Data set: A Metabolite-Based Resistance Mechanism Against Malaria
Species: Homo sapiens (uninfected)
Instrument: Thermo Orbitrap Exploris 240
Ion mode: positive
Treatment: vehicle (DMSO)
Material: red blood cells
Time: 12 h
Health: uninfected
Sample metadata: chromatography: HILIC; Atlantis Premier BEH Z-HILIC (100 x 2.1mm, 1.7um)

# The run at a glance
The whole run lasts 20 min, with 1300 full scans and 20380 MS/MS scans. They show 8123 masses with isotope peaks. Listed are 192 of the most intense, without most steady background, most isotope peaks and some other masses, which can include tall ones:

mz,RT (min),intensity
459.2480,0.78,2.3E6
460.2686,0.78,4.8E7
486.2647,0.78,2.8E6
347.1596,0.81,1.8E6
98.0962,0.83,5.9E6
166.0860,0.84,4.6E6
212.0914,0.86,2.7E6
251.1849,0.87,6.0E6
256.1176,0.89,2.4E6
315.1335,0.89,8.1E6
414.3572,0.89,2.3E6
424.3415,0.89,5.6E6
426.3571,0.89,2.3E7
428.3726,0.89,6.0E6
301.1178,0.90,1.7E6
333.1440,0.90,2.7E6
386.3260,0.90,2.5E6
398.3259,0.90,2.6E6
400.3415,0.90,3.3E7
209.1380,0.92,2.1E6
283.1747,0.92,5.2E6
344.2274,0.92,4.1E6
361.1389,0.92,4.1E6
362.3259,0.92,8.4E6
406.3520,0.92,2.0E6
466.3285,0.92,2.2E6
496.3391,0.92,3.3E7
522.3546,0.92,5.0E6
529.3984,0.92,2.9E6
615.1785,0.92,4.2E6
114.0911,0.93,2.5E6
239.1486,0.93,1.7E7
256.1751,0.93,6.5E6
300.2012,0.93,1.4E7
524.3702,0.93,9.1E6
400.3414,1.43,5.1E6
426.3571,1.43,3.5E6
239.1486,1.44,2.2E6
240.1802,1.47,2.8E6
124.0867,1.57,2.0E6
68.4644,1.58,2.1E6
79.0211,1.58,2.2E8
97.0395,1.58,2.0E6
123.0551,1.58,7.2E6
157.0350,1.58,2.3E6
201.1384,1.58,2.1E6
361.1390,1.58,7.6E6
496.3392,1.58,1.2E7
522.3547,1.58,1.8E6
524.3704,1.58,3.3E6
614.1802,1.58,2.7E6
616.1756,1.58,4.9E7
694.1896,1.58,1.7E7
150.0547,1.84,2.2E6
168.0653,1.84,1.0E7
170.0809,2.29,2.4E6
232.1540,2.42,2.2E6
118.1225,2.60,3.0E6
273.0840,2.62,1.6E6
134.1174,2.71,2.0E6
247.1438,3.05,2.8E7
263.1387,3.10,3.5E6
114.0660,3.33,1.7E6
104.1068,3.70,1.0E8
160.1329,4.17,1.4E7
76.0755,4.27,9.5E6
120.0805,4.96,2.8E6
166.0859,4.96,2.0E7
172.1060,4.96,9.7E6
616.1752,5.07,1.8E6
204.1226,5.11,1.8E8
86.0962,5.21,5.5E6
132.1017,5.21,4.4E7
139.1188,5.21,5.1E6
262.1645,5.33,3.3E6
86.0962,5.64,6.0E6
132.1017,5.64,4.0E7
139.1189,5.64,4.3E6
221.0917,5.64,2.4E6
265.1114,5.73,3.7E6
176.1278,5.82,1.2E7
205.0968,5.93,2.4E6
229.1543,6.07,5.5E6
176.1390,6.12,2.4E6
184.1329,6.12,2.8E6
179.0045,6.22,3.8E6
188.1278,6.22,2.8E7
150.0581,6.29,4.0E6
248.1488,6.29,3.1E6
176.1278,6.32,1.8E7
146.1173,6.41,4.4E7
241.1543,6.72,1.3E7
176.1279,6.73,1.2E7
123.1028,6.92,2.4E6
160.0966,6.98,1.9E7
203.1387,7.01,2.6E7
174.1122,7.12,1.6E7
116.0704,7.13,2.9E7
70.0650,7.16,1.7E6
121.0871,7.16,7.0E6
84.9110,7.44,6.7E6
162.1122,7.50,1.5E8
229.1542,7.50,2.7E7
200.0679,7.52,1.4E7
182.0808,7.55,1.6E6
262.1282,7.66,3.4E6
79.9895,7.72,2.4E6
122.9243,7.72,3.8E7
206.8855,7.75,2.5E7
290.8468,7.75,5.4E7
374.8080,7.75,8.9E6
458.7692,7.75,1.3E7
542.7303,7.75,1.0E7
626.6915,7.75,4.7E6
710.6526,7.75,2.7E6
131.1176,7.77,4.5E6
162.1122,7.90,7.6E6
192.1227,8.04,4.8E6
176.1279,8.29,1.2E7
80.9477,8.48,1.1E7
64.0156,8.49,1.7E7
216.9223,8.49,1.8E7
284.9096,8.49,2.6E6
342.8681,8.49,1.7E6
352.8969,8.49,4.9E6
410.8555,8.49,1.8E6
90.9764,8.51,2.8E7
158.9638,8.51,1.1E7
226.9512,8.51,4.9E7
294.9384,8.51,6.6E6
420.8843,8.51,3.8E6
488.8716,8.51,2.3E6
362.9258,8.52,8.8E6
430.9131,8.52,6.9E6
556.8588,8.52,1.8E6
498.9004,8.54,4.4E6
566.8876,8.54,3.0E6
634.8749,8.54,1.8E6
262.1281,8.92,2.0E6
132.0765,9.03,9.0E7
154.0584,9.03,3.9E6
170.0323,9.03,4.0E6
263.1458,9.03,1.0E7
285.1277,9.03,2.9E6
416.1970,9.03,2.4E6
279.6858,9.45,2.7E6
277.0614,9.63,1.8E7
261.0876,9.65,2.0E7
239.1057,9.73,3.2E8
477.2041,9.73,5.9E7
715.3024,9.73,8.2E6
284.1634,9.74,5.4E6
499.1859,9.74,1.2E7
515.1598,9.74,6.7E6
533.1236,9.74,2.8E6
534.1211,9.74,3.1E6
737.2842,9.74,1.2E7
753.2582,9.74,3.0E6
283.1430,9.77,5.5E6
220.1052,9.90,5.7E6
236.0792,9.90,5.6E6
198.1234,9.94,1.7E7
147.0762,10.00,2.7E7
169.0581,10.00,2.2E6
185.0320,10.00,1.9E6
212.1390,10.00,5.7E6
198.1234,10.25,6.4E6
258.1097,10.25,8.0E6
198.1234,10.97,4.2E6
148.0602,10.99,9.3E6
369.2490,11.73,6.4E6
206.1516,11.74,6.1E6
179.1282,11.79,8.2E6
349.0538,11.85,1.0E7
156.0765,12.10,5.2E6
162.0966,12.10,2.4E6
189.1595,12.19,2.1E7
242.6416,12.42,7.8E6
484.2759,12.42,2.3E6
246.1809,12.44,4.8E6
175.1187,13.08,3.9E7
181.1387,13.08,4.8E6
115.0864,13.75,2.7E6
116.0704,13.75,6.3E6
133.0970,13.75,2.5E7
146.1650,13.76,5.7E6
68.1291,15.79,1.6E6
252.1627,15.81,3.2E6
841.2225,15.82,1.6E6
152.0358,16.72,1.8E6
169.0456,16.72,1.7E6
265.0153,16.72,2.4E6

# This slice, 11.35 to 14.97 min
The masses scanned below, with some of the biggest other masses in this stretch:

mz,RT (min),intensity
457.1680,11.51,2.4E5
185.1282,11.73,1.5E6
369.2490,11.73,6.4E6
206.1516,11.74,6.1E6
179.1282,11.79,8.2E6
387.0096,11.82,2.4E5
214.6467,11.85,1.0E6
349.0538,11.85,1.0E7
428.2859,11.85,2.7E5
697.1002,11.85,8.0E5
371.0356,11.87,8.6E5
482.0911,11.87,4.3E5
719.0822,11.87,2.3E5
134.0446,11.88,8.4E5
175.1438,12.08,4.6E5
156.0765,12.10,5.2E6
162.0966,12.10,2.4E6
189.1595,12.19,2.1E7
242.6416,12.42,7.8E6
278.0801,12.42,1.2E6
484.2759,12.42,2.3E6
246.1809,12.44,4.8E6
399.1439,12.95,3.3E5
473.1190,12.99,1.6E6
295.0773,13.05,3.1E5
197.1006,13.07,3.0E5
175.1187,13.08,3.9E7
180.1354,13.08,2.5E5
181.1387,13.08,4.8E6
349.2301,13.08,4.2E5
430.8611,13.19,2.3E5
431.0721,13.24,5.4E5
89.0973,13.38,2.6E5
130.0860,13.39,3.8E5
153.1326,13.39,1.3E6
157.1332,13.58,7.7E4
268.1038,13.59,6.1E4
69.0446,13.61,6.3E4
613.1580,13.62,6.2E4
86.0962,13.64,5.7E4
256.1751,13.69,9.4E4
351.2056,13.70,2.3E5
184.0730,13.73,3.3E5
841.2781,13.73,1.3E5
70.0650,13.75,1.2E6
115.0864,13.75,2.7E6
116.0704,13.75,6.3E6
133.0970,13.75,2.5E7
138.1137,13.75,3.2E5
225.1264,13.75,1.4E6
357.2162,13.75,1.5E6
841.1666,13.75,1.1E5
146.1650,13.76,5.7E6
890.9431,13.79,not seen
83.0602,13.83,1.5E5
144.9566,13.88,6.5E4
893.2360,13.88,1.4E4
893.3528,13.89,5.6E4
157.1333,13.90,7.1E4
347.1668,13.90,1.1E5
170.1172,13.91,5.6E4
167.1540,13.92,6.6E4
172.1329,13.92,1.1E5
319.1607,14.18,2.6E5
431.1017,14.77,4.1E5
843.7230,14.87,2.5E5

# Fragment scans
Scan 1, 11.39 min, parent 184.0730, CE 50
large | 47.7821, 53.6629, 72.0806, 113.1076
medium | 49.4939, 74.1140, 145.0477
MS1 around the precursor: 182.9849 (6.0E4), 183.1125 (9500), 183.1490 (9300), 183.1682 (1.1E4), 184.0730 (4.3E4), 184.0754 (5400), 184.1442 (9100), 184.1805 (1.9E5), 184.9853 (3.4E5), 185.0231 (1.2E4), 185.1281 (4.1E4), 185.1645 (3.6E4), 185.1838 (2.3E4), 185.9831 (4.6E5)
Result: The ion is C5H15NO4P+. This scan alone may not settle the call. Much of the strong signal is not assigned to this ion. The spectrum may be mixed.

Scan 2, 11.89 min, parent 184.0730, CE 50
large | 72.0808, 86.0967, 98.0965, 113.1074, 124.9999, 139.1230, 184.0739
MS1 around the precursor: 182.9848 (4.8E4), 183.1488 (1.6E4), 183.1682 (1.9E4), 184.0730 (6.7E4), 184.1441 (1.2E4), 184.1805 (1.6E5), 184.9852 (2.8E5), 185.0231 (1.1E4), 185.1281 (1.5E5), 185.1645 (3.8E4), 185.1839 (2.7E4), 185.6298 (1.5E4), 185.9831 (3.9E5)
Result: The ion is C5H15NO4P+. (p = 1.00).
Peak formulas, by exact mass:
- 184.0739: C5H15NO4P+ (precursor)
- 124.9999: C2H6O4P+ loss of C3H9N
- 86.0967: C5H12N+ loss of H3PO4
- 72.0808: C4H10N+
Structure candidates for C5H14NO4P [M]+, most likely first:
- Phosphocholine, C[N+](C)(C)CCOP(=O)([O-])O 0.47
- other 0.53

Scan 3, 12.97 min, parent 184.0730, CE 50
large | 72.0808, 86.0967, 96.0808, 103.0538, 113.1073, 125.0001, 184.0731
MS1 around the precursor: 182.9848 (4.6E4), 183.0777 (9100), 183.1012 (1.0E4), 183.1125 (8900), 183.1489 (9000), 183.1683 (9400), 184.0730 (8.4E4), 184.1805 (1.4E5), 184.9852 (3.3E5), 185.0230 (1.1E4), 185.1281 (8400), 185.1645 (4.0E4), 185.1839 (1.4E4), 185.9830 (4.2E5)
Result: The ion is C5H15NO4P+. (p = 1.00).
Peak formulas, by exact mass:
- 184.0731: C5H15NO4P+ (precursor)
- 125.0001: C2H6O4P+ loss of C3H9N
- 86.0967: C5H12N+ loss of H3PO4
- 72.0808: C4H10N+

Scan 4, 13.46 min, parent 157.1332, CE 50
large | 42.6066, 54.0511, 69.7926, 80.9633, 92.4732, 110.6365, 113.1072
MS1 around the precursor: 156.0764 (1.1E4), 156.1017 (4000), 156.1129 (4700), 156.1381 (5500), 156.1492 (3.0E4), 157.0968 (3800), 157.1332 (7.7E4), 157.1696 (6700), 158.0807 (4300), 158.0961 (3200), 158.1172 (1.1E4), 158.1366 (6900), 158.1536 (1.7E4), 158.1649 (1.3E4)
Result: Best ion formula, uncertain: C8H17N2O+. Much of the strong signal is not assigned to this ion.

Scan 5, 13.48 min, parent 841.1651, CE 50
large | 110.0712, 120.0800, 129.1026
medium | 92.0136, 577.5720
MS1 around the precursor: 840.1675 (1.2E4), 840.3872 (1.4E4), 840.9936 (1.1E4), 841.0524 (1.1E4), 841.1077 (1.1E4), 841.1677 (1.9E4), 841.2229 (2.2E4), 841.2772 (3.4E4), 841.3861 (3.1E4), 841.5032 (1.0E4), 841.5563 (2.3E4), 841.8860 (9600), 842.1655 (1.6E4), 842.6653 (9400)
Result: No confident formula. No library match. The spectrum may be mixed.

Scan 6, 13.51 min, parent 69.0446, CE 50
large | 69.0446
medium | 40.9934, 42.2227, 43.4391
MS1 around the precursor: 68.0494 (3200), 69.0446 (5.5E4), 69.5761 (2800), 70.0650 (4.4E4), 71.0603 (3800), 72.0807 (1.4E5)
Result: The ion is C3H5N2+. Possibly formed in the source.

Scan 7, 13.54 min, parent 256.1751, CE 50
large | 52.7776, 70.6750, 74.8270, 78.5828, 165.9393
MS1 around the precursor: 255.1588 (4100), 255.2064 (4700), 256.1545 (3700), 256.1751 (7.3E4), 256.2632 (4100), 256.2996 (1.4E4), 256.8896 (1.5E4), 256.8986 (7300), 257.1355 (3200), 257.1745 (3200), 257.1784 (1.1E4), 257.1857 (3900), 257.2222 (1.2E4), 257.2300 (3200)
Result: Best ion formula, uncertain: C10H26NO6+. This ion alone may not settle the call. Much of the strong signal is not assigned to this ion.

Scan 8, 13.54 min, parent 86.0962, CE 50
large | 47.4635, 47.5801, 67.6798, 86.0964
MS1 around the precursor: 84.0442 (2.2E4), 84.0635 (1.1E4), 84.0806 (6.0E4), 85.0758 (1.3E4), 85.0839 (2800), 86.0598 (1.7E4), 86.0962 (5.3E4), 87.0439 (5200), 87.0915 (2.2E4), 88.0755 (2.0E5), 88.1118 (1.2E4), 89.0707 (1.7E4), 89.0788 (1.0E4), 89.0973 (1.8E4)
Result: Best ion formula, uncertain: C5H12N+. This scan alone may not settle the call.

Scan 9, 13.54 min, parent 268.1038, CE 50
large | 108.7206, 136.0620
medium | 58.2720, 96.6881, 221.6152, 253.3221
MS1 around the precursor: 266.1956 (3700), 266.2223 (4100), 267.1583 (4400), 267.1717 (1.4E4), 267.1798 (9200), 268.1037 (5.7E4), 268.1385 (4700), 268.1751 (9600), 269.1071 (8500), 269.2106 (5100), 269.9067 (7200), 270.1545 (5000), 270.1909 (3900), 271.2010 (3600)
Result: The ion is C10H14N5O4+. This scan alone may not settle the call. (p = 0.97).
Peak formulas, by exact mass:
- 136.0620: C5H6N5+
Structure candidates for C10H13N5O4 [M+H]+, most likely first:
- 2-(hydroxymethyl)-5-(2-imino-1H-purin-9-yl)oxolane-3,4-diol, N=c1nc2c(c[nH]1)ncn2C1OC(CO)C(O)C1O 0.14
- Adenosine, Nc1ncnc2c1ncn2C1OC(CO)C(O)C1O 0.05
- Nc1nncc2c1ncn2C1OC(CO)C(O)C1O 0.04
- other 0.77

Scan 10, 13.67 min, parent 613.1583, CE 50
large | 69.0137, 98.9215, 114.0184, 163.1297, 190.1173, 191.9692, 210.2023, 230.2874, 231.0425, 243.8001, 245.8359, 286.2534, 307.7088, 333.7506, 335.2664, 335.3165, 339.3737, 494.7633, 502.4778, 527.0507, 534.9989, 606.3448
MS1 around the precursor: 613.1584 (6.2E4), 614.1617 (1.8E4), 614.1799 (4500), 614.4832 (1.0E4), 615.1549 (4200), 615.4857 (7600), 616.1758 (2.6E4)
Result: Best ion formula, uncertain: C20H33N6O12S2+. Much of the strong signal is not assigned to this ion.

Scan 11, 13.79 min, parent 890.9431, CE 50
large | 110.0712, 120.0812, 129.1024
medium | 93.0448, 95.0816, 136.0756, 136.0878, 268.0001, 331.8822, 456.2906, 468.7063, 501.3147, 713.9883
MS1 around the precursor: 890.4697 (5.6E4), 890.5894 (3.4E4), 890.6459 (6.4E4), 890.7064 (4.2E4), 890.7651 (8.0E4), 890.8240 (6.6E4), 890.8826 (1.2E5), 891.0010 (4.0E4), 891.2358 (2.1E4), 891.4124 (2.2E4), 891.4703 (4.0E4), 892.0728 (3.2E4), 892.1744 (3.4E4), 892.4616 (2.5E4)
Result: No confident formula. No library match.

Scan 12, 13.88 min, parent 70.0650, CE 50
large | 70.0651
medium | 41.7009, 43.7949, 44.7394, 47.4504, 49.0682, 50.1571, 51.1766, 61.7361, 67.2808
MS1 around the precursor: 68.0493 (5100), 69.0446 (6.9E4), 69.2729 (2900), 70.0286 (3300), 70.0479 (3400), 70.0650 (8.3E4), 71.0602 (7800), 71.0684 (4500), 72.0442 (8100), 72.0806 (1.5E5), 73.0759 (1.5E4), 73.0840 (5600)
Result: The ion is C4H8N+. This scan alone may not settle the call.

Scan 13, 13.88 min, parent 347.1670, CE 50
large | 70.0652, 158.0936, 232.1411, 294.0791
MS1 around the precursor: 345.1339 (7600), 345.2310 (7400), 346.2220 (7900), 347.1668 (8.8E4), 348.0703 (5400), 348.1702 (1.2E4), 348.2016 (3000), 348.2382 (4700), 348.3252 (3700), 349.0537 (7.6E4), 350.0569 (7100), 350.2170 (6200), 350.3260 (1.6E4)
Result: Best ion formula, uncertain: C12H23N6O6+. (p = 0.85).
Peak formulas, by exact mass:
- 232.1411: C8H18N5O3+
- 70.0652: C4H8N+

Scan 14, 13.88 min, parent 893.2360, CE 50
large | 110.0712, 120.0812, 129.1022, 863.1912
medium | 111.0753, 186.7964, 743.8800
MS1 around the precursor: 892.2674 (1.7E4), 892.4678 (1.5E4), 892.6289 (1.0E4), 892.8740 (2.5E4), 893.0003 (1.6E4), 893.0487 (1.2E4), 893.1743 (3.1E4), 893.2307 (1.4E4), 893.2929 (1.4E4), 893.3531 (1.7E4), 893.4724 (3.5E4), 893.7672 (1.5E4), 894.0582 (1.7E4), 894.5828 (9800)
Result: No confident formula. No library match. The spectrum may be mixed.

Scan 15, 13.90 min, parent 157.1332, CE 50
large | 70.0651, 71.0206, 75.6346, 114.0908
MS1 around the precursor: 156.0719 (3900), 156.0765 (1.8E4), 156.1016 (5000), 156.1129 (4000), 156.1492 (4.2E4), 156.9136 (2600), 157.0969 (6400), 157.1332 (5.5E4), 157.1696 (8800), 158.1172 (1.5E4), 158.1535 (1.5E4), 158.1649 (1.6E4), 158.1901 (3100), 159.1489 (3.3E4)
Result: Ion C8H17N2O+, likely [M+H]+ of C8H16N2O; structure open. (p = 0.91).
Peak formulas, by exact mass:
- 114.0908: C6H12NO+ loss of C2H5N
- 70.0651: C4H8N+ loss of C4H9NO

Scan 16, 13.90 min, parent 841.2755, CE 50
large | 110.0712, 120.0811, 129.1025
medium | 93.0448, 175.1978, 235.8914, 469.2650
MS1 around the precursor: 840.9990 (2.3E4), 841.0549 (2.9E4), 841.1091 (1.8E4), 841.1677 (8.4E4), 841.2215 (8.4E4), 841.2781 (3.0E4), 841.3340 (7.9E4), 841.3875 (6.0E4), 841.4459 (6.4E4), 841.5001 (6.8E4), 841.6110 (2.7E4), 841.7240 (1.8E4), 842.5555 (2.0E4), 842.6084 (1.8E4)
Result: No confident formula. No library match. The spectrum may be mixed.

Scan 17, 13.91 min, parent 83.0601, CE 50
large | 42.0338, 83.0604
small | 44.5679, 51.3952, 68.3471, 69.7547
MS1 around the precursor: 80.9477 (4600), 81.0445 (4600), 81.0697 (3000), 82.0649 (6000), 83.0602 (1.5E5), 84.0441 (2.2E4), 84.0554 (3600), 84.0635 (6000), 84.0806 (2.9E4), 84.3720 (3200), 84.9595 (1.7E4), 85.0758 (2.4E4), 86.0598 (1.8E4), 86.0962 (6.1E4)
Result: The ion is C4H7N2+. This scan alone may not settle the call. (p = 0.98).
Peak formulas, by exact mass:
- 83.0604: C4H7N2+ (precursor)
- 42.0338: C2H4N+ loss of C2H3N

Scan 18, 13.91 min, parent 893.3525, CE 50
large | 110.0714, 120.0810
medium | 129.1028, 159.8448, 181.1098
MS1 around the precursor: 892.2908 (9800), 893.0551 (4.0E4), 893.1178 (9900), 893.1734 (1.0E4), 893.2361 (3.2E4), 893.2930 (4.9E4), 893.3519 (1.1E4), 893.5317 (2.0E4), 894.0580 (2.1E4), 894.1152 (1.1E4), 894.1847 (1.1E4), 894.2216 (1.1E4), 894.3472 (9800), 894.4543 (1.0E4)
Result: No confident formula. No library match. The spectrum may be mixed.

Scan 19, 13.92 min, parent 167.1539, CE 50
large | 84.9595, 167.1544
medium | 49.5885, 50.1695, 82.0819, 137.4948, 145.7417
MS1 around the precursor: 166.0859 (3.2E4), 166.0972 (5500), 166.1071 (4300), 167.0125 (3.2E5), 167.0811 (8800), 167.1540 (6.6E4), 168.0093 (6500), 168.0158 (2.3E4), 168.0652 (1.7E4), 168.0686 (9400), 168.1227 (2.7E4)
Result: Reads as inorganic or metal-containing ion. This scan alone may not settle the call. (p = 0.78) The spectrum may be mixed.

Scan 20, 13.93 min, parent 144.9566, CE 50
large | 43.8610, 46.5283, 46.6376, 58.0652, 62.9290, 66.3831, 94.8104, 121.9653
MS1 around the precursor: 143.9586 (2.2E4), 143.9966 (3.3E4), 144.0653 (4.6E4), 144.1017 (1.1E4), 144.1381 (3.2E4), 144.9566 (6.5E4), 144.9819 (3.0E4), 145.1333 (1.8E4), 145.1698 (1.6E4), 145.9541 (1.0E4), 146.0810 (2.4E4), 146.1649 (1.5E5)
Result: Reads as inorganic or metal-containing ion. (p = 0.80) The spectrum may be mixed.

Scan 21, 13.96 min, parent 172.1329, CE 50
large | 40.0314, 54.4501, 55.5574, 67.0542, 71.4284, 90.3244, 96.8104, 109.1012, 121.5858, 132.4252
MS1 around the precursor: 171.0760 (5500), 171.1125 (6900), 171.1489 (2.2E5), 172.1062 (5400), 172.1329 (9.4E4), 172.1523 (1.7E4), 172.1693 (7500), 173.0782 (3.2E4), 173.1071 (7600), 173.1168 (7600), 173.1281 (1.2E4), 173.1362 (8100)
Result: The ion is C9H18NO2+. Much of the strong signal is not assigned to this ion.

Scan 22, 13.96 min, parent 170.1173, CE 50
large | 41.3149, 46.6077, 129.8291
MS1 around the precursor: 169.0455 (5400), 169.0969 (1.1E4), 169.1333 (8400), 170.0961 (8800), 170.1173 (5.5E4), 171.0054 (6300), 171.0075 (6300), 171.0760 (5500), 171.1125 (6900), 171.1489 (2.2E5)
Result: The ion is C9H16NO2+. This scan alone may not settle the call. Much of the strong signal is not assigned to this ion.

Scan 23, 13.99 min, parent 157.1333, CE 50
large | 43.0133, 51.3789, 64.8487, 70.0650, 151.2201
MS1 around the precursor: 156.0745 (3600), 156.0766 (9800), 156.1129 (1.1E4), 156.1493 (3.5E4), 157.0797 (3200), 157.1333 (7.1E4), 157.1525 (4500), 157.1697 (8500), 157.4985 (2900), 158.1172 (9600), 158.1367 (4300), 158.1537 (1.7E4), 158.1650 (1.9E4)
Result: The ion is C8H17N2O+. This scan alone may not settle the call. Much of the strong signal is not assigned to this ion.

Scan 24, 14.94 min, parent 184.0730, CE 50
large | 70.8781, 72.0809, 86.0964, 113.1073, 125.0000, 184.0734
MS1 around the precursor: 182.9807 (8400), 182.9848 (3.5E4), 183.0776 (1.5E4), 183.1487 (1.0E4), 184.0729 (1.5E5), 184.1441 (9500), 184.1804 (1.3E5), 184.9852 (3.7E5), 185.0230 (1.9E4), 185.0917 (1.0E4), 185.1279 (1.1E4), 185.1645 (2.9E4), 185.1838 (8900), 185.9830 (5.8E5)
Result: The ion is C5H15NO4P+. (p = 1.00).
Peak formulas, by exact mass:
- 184.0734: C5H15NO4P+ (precursor)
- 125.0000: C2H6O4P+ loss of C3H9N
- 86.0964: C5H12N+ loss of H3PO4
- 72.0809: C4H10N+

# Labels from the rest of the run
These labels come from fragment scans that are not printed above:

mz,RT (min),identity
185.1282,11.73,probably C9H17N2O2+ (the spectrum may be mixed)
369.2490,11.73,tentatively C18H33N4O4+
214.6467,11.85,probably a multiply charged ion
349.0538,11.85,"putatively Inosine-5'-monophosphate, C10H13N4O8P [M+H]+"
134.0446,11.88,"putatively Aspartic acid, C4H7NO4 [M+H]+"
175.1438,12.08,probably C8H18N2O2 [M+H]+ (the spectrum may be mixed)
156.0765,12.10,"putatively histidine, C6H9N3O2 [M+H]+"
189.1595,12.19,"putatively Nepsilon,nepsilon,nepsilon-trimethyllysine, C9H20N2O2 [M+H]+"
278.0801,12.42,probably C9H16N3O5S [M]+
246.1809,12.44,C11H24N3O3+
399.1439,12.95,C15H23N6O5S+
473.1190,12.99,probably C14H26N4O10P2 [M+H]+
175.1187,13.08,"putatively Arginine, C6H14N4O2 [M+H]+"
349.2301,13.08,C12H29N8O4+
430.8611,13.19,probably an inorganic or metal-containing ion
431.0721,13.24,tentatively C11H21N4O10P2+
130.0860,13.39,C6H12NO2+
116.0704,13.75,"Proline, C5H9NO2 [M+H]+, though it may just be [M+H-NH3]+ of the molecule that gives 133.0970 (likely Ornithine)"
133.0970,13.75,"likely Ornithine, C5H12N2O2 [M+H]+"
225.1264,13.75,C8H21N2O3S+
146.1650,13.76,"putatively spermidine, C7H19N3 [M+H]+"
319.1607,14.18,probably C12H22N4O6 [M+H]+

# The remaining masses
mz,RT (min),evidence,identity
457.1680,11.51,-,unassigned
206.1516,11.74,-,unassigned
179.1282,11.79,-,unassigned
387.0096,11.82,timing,probably [M+K]+ of the molecule that gives 349.0538 (putatively Inosine-5'-monophosphate)
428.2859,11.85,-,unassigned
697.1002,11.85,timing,probably [2M+H]+ of the molecule that gives 349.0538 (putatively Inosine-5'-monophosphate)
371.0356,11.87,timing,probably [M+Na]+ of the molecule that gives 349.0538 (putatively Inosine-5'-monophosphate)
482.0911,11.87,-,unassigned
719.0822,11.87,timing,probably [2M+Na]+ of the molecule that gives 349.0538 (putatively Inosine-5'-monophosphate)
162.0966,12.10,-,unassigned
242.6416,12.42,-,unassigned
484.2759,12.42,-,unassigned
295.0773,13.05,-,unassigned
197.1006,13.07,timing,probably [M+Na]+ of the molecule that gives 175.1187 (putatively Arginine)
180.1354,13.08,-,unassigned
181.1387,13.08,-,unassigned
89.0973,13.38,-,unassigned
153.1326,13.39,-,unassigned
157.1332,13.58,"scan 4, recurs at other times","tentatively C8H17N2O+ (the spectrum may be mixed) (perhaps background, or a peak's tail)"
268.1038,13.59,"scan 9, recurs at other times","probably C10H14N5O4+ (perhaps background, or a peak's tail)"
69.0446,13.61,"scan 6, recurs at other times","probably C3H5N2+ (perhaps background, or a peak's tail)"
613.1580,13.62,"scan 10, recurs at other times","tentatively C20H33N6O12S2+ (the spectrum may be mixed) (perhaps background, or a peak's tail)"
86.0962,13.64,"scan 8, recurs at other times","tentatively C5H12N+ (perhaps background, or a peak's tail)"
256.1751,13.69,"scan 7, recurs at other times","tentatively C10H26NO6+ (the spectrum may be mixed) (perhaps background, or a peak's tail)"
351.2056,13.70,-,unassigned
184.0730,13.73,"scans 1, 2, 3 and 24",probably C5H15NO4P+ (the spectrum may be mixed)
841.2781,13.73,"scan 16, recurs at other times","unassigned (perhaps background, or a peak's tail)"
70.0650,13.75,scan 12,probably C4H8N+
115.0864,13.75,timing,probably [M+H-H2O]+ of the molecule that gives 133.0970 (likely Ornithine)
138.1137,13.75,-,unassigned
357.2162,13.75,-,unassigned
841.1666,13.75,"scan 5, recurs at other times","unassigned (perhaps background, or a peak's tail)"
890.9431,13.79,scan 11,unassigned
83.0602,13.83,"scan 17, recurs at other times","probably C4H7N2+ (perhaps background, or a peak's tail)"
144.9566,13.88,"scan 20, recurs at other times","probably an inorganic or metal-containing ion (perhaps background, or a peak's tail)"
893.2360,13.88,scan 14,unassigned
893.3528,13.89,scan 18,unassigned
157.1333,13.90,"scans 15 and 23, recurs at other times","probably C8H16N2O [M+H]+ (perhaps background, or a peak's tail)"
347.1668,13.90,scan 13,tentatively C12H23N6O6+
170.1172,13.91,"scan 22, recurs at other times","probably C9H16NO2+ (the spectrum may be mixed) (perhaps background, or a peak's tail)"
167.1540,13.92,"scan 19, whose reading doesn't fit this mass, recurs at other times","unassigned (perhaps background, or a peak's tail)"
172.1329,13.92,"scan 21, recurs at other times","probably C9H18NO2+ (the spectrum may be mixed) (perhaps background, or a peak's tail)"
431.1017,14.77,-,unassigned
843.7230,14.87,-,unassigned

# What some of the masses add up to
- At 11.85 min, 5 masses probably come from one molecule, putatively Inosine-5'-monophosphate (C10H13N4O8P): 349.0538 [M+H]+, 371.0356 [M+Na]+, 387.0096 [M+K]+, 697.1002 [2M+H]+ and 719.0822 [2M+Na]+.
- At 13.08 min, 2 masses probably come from one molecule, putatively Arginine (C6H14N4O2): 175.1187 [M+H]+ and 197.1006 [M+Na]+.
- At 13.75 min, 2 masses probably come from one molecule, likely Ornithine (C5H12N2O2): 133.0970 [M+H]+ and 115.0864 [M+H-H2O]+.